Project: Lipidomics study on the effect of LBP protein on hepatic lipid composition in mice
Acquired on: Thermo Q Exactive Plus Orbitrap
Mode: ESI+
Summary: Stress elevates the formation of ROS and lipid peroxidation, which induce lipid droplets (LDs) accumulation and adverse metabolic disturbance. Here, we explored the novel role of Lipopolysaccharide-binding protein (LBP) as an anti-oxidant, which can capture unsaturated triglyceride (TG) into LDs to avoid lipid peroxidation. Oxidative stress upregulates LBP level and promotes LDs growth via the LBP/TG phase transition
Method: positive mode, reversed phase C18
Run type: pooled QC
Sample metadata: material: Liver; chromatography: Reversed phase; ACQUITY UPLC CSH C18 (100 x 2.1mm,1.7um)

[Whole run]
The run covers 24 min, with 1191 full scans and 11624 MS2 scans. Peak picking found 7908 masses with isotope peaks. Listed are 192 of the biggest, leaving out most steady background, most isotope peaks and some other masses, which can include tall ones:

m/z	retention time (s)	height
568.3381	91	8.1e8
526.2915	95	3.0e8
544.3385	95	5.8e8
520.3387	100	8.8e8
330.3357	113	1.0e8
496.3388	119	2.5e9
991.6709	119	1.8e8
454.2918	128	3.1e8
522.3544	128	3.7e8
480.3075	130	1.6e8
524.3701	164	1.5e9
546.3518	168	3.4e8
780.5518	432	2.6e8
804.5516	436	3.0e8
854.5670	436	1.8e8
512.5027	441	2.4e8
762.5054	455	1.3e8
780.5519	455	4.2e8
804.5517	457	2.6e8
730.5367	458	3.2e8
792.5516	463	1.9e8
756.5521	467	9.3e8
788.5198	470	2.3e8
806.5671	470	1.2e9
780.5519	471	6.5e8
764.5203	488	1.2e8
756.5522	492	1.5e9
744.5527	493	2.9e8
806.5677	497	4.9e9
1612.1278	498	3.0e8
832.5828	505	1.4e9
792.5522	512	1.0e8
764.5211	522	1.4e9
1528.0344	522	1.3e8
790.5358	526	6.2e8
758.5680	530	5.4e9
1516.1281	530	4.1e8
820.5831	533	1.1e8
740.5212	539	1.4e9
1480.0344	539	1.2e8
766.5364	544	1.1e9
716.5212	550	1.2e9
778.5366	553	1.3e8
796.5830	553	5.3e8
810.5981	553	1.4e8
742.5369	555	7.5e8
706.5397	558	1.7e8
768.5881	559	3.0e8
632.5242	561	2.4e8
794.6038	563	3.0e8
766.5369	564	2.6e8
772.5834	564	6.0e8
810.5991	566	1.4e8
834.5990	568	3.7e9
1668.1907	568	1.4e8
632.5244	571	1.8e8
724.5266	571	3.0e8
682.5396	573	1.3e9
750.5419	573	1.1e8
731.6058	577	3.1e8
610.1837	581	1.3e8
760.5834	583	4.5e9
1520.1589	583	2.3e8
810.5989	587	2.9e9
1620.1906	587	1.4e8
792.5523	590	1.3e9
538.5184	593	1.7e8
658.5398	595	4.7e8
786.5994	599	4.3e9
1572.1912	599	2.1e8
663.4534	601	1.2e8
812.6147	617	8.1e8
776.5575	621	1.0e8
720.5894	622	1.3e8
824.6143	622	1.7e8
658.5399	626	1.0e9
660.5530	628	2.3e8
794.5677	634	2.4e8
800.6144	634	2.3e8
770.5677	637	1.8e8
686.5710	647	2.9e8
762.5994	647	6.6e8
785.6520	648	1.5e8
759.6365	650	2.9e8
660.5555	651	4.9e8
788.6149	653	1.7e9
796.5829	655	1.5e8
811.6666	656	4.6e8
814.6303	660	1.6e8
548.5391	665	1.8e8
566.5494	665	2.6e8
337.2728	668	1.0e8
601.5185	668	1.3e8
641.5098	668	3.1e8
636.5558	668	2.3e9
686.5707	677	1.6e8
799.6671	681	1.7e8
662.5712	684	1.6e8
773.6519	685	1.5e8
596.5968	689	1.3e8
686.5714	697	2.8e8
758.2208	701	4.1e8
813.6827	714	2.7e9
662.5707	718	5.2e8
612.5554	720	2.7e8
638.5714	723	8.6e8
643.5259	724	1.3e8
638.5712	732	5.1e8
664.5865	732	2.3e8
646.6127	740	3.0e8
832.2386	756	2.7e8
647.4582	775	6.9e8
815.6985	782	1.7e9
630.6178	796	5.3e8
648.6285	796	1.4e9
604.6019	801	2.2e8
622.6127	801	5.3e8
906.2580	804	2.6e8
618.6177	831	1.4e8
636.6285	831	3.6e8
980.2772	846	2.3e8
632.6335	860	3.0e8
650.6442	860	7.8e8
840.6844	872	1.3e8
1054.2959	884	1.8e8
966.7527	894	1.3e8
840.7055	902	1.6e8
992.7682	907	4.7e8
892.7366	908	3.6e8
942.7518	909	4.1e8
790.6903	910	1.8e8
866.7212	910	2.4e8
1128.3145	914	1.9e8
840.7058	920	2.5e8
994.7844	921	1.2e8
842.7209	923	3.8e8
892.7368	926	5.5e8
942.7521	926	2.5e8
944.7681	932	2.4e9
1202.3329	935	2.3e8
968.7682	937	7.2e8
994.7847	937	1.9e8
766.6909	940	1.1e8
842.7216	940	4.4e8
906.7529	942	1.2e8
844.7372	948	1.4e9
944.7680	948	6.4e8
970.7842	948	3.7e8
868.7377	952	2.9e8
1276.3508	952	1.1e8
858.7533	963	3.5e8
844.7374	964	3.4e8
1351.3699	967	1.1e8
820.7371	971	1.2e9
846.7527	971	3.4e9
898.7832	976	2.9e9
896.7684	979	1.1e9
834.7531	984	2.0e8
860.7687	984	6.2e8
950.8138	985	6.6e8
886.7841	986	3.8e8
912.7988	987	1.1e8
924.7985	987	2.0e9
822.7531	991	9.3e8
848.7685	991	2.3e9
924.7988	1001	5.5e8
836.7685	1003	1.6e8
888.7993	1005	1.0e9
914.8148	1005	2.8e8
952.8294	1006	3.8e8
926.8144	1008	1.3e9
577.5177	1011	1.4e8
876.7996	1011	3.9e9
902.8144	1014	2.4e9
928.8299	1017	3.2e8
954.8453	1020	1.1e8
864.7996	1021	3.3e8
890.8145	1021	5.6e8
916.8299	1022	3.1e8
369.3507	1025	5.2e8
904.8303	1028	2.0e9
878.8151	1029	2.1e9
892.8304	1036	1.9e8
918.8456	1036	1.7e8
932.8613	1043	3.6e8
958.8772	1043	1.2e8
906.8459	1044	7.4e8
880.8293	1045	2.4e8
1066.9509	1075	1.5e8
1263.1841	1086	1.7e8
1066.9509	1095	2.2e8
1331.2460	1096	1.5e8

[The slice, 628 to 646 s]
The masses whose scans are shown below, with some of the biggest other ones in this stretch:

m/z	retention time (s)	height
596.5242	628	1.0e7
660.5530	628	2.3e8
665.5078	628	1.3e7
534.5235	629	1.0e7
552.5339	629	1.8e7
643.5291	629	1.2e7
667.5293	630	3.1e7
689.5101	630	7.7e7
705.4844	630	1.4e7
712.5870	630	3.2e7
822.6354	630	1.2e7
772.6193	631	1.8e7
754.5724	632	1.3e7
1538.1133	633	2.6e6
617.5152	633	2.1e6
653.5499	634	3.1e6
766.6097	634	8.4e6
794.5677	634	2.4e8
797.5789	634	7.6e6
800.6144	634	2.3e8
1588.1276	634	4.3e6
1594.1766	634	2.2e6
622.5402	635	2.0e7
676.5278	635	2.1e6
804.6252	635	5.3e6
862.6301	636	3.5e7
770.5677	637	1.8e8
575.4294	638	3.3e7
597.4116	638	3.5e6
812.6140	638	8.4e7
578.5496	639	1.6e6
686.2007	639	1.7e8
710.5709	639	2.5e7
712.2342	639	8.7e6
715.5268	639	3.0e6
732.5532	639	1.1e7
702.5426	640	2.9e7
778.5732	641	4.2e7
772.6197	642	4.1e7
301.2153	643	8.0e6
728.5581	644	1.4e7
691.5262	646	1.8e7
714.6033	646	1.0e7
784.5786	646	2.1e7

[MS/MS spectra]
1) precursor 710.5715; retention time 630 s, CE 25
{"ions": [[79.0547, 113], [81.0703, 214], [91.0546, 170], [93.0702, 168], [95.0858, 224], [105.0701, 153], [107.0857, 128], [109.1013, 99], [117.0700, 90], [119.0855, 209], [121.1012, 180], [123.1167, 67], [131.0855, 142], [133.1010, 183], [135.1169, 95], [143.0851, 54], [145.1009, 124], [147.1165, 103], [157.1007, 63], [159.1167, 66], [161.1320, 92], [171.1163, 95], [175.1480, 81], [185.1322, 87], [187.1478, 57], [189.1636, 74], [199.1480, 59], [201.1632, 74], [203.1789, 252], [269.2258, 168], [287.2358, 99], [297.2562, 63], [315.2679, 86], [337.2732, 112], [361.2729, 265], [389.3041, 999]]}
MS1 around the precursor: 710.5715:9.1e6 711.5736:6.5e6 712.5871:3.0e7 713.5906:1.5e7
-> Lipid: DG 20:4_22:4 (C45H72O5, [M+NH4]+).
Peak formulas, by exact mass:
  361.2729: C23H37O3+
  337.2732: C21H37O3+
  315.2679: C22H35O+
  269.2258: C20H29+
  203.1789: C15H23+
  201.1632: C15H21+
  199.1480: C15H19+
  189.1636: C14H21+
  187.1478: C14H19+
  185.1322: C14H17+
  175.1480: C13H19+
  171.1163: C13H15+
  161.1320: C12H17+
  159.1167: C12H15+
  157.1007: C12H13+
  147.1165: C11H15+
  145.1009: C11H13+
  143.0851: C11H11+
  135.1169: C10H15+
  133.1010: C10H13+
  131.0855: C10H11+
  123.1167: C9H15+
  121.1012: C9H13+
  119.0855: C9H11+
  117.0700: C9H9+
  109.1013: C8H13+
  107.0857: C8H11+
  105.0701: C8H9+
  95.0858: C7H11+
  93.0702: C7H9+
  91.0546: C7H7+
  81.0703: C6H9+
  79.0547: C6H7+

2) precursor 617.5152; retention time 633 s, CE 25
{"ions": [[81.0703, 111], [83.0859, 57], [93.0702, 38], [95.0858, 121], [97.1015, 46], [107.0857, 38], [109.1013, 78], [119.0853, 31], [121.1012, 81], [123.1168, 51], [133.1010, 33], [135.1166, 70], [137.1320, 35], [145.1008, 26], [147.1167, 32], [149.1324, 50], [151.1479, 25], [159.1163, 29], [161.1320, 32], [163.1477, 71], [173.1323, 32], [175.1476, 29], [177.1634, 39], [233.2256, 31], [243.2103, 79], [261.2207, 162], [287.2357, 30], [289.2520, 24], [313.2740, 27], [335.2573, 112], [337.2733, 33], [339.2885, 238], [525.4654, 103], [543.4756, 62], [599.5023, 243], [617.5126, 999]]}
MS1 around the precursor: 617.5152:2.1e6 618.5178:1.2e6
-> Ion formula probably C39H69O5+.
Peak formulas, by exact mass:
  617.5126: C39H69O5+ precursor
  599.5023: C39H67O4+ (loss of H2O)
  525.4654: C36H61O2+ (loss of C3H8O3)
  337.2733: C21H37O3+
  313.2740: C19H37O3+
  289.2520: C20H33O+
  243.2103: C18H27+
  177.1634: C13H21+
  175.1476: C13H19+
  173.1323: C13H17+
  163.1477: C12H19+
  161.1320: C12H17+
  159.1163: C12H15+
  151.1479: C11H19+
  149.1324: C11H17+
  147.1167: C11H15+
  145.1008: C11H13+
  137.1320: C10H17+
  135.1166: C10H15+
  133.1010: C10H13+
  123.1168: C9H15+
  121.1012: C9H13+
  119.0853: C9H11+
  109.1013: C8H13+
  107.0857: C8H11+
  97.1015: C7H13+
  95.0858: C7H11+
  93.0702: C7H9+
  83.0859: C6H11+
  81.0703: C6H9+

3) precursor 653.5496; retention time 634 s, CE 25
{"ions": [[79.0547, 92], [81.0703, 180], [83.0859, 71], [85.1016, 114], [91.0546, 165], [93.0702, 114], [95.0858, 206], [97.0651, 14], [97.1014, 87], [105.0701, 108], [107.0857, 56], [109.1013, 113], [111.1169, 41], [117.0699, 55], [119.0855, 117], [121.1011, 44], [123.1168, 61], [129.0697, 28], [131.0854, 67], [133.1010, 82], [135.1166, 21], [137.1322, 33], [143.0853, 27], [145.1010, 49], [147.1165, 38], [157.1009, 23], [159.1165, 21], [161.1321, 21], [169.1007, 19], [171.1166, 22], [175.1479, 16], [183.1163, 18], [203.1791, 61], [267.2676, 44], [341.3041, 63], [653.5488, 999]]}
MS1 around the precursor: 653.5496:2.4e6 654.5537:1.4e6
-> Ion formula probably C43H73O4+.
Peak formulas, by exact mass:
  653.5488: C43H73O4+ precursor
  203.1791: C15H23+
  183.1163: C14H15+
  175.1479: C13H19+
  171.1166: C13H15+
  169.1007: C13H13+
  161.1321: C12H17+
  159.1165: C12H15+
  157.1009: C12H13+
  147.1165: C11H15+
  145.1010: C11H13+
  143.0853: C11H11+
  137.1322: C10H17+
  135.1166: C10H15+
  133.1010: C10H13+
  131.0854: C10H11+
  129.0697: C10H9+
  123.1168: C9H15+
  121.1011: C9H13+
  119.0855: C9H11+
  117.0699: C9H9+
  111.1169: C8H15+
  109.1013: C8H13+
  107.0857: C8H11+
  105.0701: C8H9+
  97.1014: C7H13+
  97.0651: C6H9O+
  95.0858: C7H11+
  93.0702: C7H9+
  91.0546: C7H7+
  85.1016: C6H13+
  83.0859: C6H11+
  81.0703: C6H9+
  79.0547: C6H7+

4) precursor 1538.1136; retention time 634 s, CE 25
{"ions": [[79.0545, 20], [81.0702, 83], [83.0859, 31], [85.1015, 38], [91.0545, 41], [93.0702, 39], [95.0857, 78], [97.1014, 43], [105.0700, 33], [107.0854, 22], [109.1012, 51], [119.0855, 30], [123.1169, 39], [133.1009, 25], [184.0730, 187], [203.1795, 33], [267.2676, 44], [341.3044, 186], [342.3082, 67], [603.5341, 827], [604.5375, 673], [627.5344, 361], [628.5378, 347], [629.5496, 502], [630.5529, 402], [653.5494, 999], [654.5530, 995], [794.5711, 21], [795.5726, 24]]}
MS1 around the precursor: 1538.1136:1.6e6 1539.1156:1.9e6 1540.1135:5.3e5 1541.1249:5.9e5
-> Ion formula C84H160N2NaO16P2+; adduct and structure open. This ion alone may not settle the call. Some main peaks are unassigned, so the spectrum may be mixed.

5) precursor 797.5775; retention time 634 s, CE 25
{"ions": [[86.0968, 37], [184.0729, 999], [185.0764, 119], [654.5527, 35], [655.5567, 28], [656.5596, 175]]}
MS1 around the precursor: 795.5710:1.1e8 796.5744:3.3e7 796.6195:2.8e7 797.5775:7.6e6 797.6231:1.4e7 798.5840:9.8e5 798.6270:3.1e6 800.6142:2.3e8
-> Ion formula probably C44H82N2O8P+. The spectrum may be mixed.
Peak formulas, by exact mass:
  184.0729: C5H15NO4P+

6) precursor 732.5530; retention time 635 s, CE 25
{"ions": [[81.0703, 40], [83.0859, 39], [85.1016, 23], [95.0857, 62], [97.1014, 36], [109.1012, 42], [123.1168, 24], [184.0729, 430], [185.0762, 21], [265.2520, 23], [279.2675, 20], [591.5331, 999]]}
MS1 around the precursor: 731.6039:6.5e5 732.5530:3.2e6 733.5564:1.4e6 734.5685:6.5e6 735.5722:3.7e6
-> Ion formula C40H79NO8P+; adduct and structure open.

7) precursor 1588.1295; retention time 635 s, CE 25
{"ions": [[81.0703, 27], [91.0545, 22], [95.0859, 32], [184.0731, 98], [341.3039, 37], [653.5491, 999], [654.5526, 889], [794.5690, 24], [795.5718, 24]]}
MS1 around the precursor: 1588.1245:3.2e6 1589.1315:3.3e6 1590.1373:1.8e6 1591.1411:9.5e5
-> Ion formula probably C90H161N2O16P2+. This ion alone may not settle the call. Some main peaks are unassigned, so the spectrum may be mixed.

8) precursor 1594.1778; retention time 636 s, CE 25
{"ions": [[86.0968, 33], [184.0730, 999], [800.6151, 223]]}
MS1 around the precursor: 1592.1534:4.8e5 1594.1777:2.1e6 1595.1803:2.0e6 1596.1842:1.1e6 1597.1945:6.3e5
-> Probably PC 36:2, C44H84NO8P, as [2M+Na]+. This ion alone may not settle the call.

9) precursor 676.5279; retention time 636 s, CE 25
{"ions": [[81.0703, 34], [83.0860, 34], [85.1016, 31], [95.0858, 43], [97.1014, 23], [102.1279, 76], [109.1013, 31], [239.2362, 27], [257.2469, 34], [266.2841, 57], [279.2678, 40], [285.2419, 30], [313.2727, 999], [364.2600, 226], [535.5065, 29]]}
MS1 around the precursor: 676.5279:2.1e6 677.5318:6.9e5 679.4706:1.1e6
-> Ion formula C37H75NO7P+; adduct and structure open.

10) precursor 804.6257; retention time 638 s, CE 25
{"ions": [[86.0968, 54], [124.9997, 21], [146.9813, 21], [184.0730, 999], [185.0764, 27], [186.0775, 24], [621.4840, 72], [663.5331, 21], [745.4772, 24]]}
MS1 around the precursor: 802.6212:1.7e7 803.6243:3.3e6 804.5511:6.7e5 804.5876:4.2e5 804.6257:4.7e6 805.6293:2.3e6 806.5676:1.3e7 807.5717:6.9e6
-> A weak lead: PC O-40:5, C48H88NO7P, [M+H-H2O]+. This ion alone may not settle the call.
Peak formulas, by exact mass:
  184.0730: C5H15NO4P+
  86.0968: C5H12N+

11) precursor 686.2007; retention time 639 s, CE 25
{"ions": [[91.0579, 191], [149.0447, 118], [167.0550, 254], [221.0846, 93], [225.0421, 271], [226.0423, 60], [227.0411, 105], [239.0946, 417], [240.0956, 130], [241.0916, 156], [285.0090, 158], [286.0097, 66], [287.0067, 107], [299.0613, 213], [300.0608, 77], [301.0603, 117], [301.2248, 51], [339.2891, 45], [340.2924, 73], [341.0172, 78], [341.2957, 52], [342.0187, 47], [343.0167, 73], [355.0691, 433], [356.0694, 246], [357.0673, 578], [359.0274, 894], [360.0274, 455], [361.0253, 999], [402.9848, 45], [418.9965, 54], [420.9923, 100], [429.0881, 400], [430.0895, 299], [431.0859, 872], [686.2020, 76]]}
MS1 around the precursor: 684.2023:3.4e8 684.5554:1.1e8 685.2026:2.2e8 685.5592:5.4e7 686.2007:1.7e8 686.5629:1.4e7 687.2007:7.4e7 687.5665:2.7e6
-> Likely siloxane background ion.

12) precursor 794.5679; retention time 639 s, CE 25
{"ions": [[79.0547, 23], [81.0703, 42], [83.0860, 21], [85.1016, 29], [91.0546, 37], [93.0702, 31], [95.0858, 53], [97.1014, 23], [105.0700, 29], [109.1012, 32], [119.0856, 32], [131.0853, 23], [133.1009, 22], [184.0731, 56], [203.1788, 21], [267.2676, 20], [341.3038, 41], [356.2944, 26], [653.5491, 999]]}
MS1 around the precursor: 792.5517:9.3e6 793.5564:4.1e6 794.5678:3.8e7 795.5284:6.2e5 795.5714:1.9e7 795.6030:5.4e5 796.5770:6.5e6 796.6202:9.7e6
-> Ion formula C45H81NO8P+; adduct and structure open.

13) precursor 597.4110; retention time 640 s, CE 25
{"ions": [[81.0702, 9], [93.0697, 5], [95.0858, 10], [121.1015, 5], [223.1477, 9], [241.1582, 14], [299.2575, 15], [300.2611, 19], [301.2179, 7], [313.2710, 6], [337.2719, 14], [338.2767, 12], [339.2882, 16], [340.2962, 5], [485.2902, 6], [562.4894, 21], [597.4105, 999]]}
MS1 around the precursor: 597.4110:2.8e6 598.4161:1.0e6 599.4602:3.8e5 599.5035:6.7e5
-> Ion formula C35H58NaO6+; adduct and structure open. This ion alone may not settle the call.
Peak formulas, by exact mass:
  597.4105: C35H58NaO6+ precursor
  485.2902: C27H42NaO6+
  339.2882: C19H40NaO3+
  337.2719: C19H38NaO3+
  301.2179: C20H29O2+
  299.2575: C18H35O3+
  241.1582: C17H21O+
  223.1477: C17H19+
  121.1015: C9H13+
  95.0858: C7H11+
  93.0697: C7H9+
  81.0702: C6H9+

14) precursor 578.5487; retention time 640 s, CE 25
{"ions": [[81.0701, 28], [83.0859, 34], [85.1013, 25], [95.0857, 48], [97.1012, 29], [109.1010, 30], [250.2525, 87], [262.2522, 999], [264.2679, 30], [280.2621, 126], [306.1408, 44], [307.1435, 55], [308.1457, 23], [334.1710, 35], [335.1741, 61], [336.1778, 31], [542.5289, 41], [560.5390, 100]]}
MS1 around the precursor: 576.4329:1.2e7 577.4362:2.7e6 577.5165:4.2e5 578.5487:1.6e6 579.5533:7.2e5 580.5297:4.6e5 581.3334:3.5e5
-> Ion formula C37H72NO3+; adduct and structure open.

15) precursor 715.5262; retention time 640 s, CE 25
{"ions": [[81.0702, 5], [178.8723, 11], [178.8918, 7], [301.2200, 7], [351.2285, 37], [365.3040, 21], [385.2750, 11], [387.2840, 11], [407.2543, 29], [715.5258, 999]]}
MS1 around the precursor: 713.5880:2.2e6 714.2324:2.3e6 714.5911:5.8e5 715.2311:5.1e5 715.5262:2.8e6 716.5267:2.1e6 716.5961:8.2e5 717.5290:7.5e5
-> Appears at about the same time as scan 1, and the two masses fit one molecule, C45H72O5, as [M+NH4]+ there and [M+Na]+ here. That would make the ion C45H72NaO5+.

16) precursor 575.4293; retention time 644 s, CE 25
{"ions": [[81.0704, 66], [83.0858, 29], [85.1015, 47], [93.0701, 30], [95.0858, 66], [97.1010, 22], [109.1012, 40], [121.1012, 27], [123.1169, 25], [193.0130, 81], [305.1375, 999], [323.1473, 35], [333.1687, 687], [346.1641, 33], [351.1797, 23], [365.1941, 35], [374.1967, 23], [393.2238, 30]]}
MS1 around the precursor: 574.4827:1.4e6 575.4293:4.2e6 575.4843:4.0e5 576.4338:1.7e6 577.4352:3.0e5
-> Ion formula probably C35H59O6+. This spectrum alone may not be enough to confirm it.

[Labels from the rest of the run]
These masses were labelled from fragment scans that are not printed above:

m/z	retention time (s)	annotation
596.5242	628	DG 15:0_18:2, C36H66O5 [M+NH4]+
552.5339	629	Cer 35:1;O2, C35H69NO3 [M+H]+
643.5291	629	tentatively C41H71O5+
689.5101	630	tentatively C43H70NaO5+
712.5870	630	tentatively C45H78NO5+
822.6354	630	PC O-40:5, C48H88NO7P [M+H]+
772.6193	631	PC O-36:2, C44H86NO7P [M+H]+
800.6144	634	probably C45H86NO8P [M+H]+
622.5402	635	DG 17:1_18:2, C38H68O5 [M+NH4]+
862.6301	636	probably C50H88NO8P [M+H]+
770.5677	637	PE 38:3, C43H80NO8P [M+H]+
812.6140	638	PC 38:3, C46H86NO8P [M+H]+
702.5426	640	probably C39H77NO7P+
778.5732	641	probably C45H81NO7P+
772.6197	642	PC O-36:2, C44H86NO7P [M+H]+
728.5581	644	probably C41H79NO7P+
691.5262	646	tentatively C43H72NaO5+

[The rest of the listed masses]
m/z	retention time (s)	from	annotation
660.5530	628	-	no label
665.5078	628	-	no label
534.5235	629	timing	probably [M+H-H2O]+ of the molecule that gives 552.5339 (Cer 35:1;O2)
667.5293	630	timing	probably [M+H]+ of the molecule that gives 689.5101 (tentatively C43H70O5)
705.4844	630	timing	probably [M+K]+ of the molecule that gives 689.5101 (tentatively C43H70O5)
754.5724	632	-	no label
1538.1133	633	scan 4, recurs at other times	probably C84H160N2NaO16P2+ (the spectrum may be mixed) (perhaps background, or a peak's tail)
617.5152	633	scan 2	tentatively C39H69O5+
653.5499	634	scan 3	tentatively C43H73O4+
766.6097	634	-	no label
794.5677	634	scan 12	probably C45H81NO8P+
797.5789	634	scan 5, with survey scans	probably an isotope peak of 794.5677, and not the ion that its scan alone suggests
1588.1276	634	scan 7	tentatively C90H161N2O16P2+ (the spectrum may be mixed)
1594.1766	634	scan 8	likely PC 36:2, C44H84NO8P [2M+Na]+
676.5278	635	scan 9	probably C37H75NO7P+
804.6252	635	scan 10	tentatively PC O-40:5, C48H88NO7P [M+H-H2O]+
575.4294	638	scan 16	tentatively C35H59O6+
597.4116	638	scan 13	probably C35H58NaO6+
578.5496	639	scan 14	probably C37H72NO3+
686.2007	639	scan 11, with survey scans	probably an isotope peak of 684.2023
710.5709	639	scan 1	DG 20:4_22:4, C45H72O5 [M+NH4]+
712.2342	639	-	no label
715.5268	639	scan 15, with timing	probably [M+Na]+ of the molecule that gives 710.5709 (DG 20:4_22:4)
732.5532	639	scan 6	probably C40H79NO8P+
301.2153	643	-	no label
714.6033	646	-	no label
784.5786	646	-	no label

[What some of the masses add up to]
- At 629 s, 2 masses probably come from one molecule, Cer 35:1;O2 (C35H69NO3): 552.5339 [M+H]+ and 534.5235 [M+H-H2O]+.
- At 630 s, 3 masses probably come from one molecule, C43H70O5: 689.5101 [M+Na]+, 667.5293 [M+H]+ and 705.4844 [M+K]+.
- At 639 s, 2 masses probably come from one molecule, DG 20:4_22:4 (C45H72O5): 710.5709 [M+NH4]+ and 715.5268 [M+Na]+.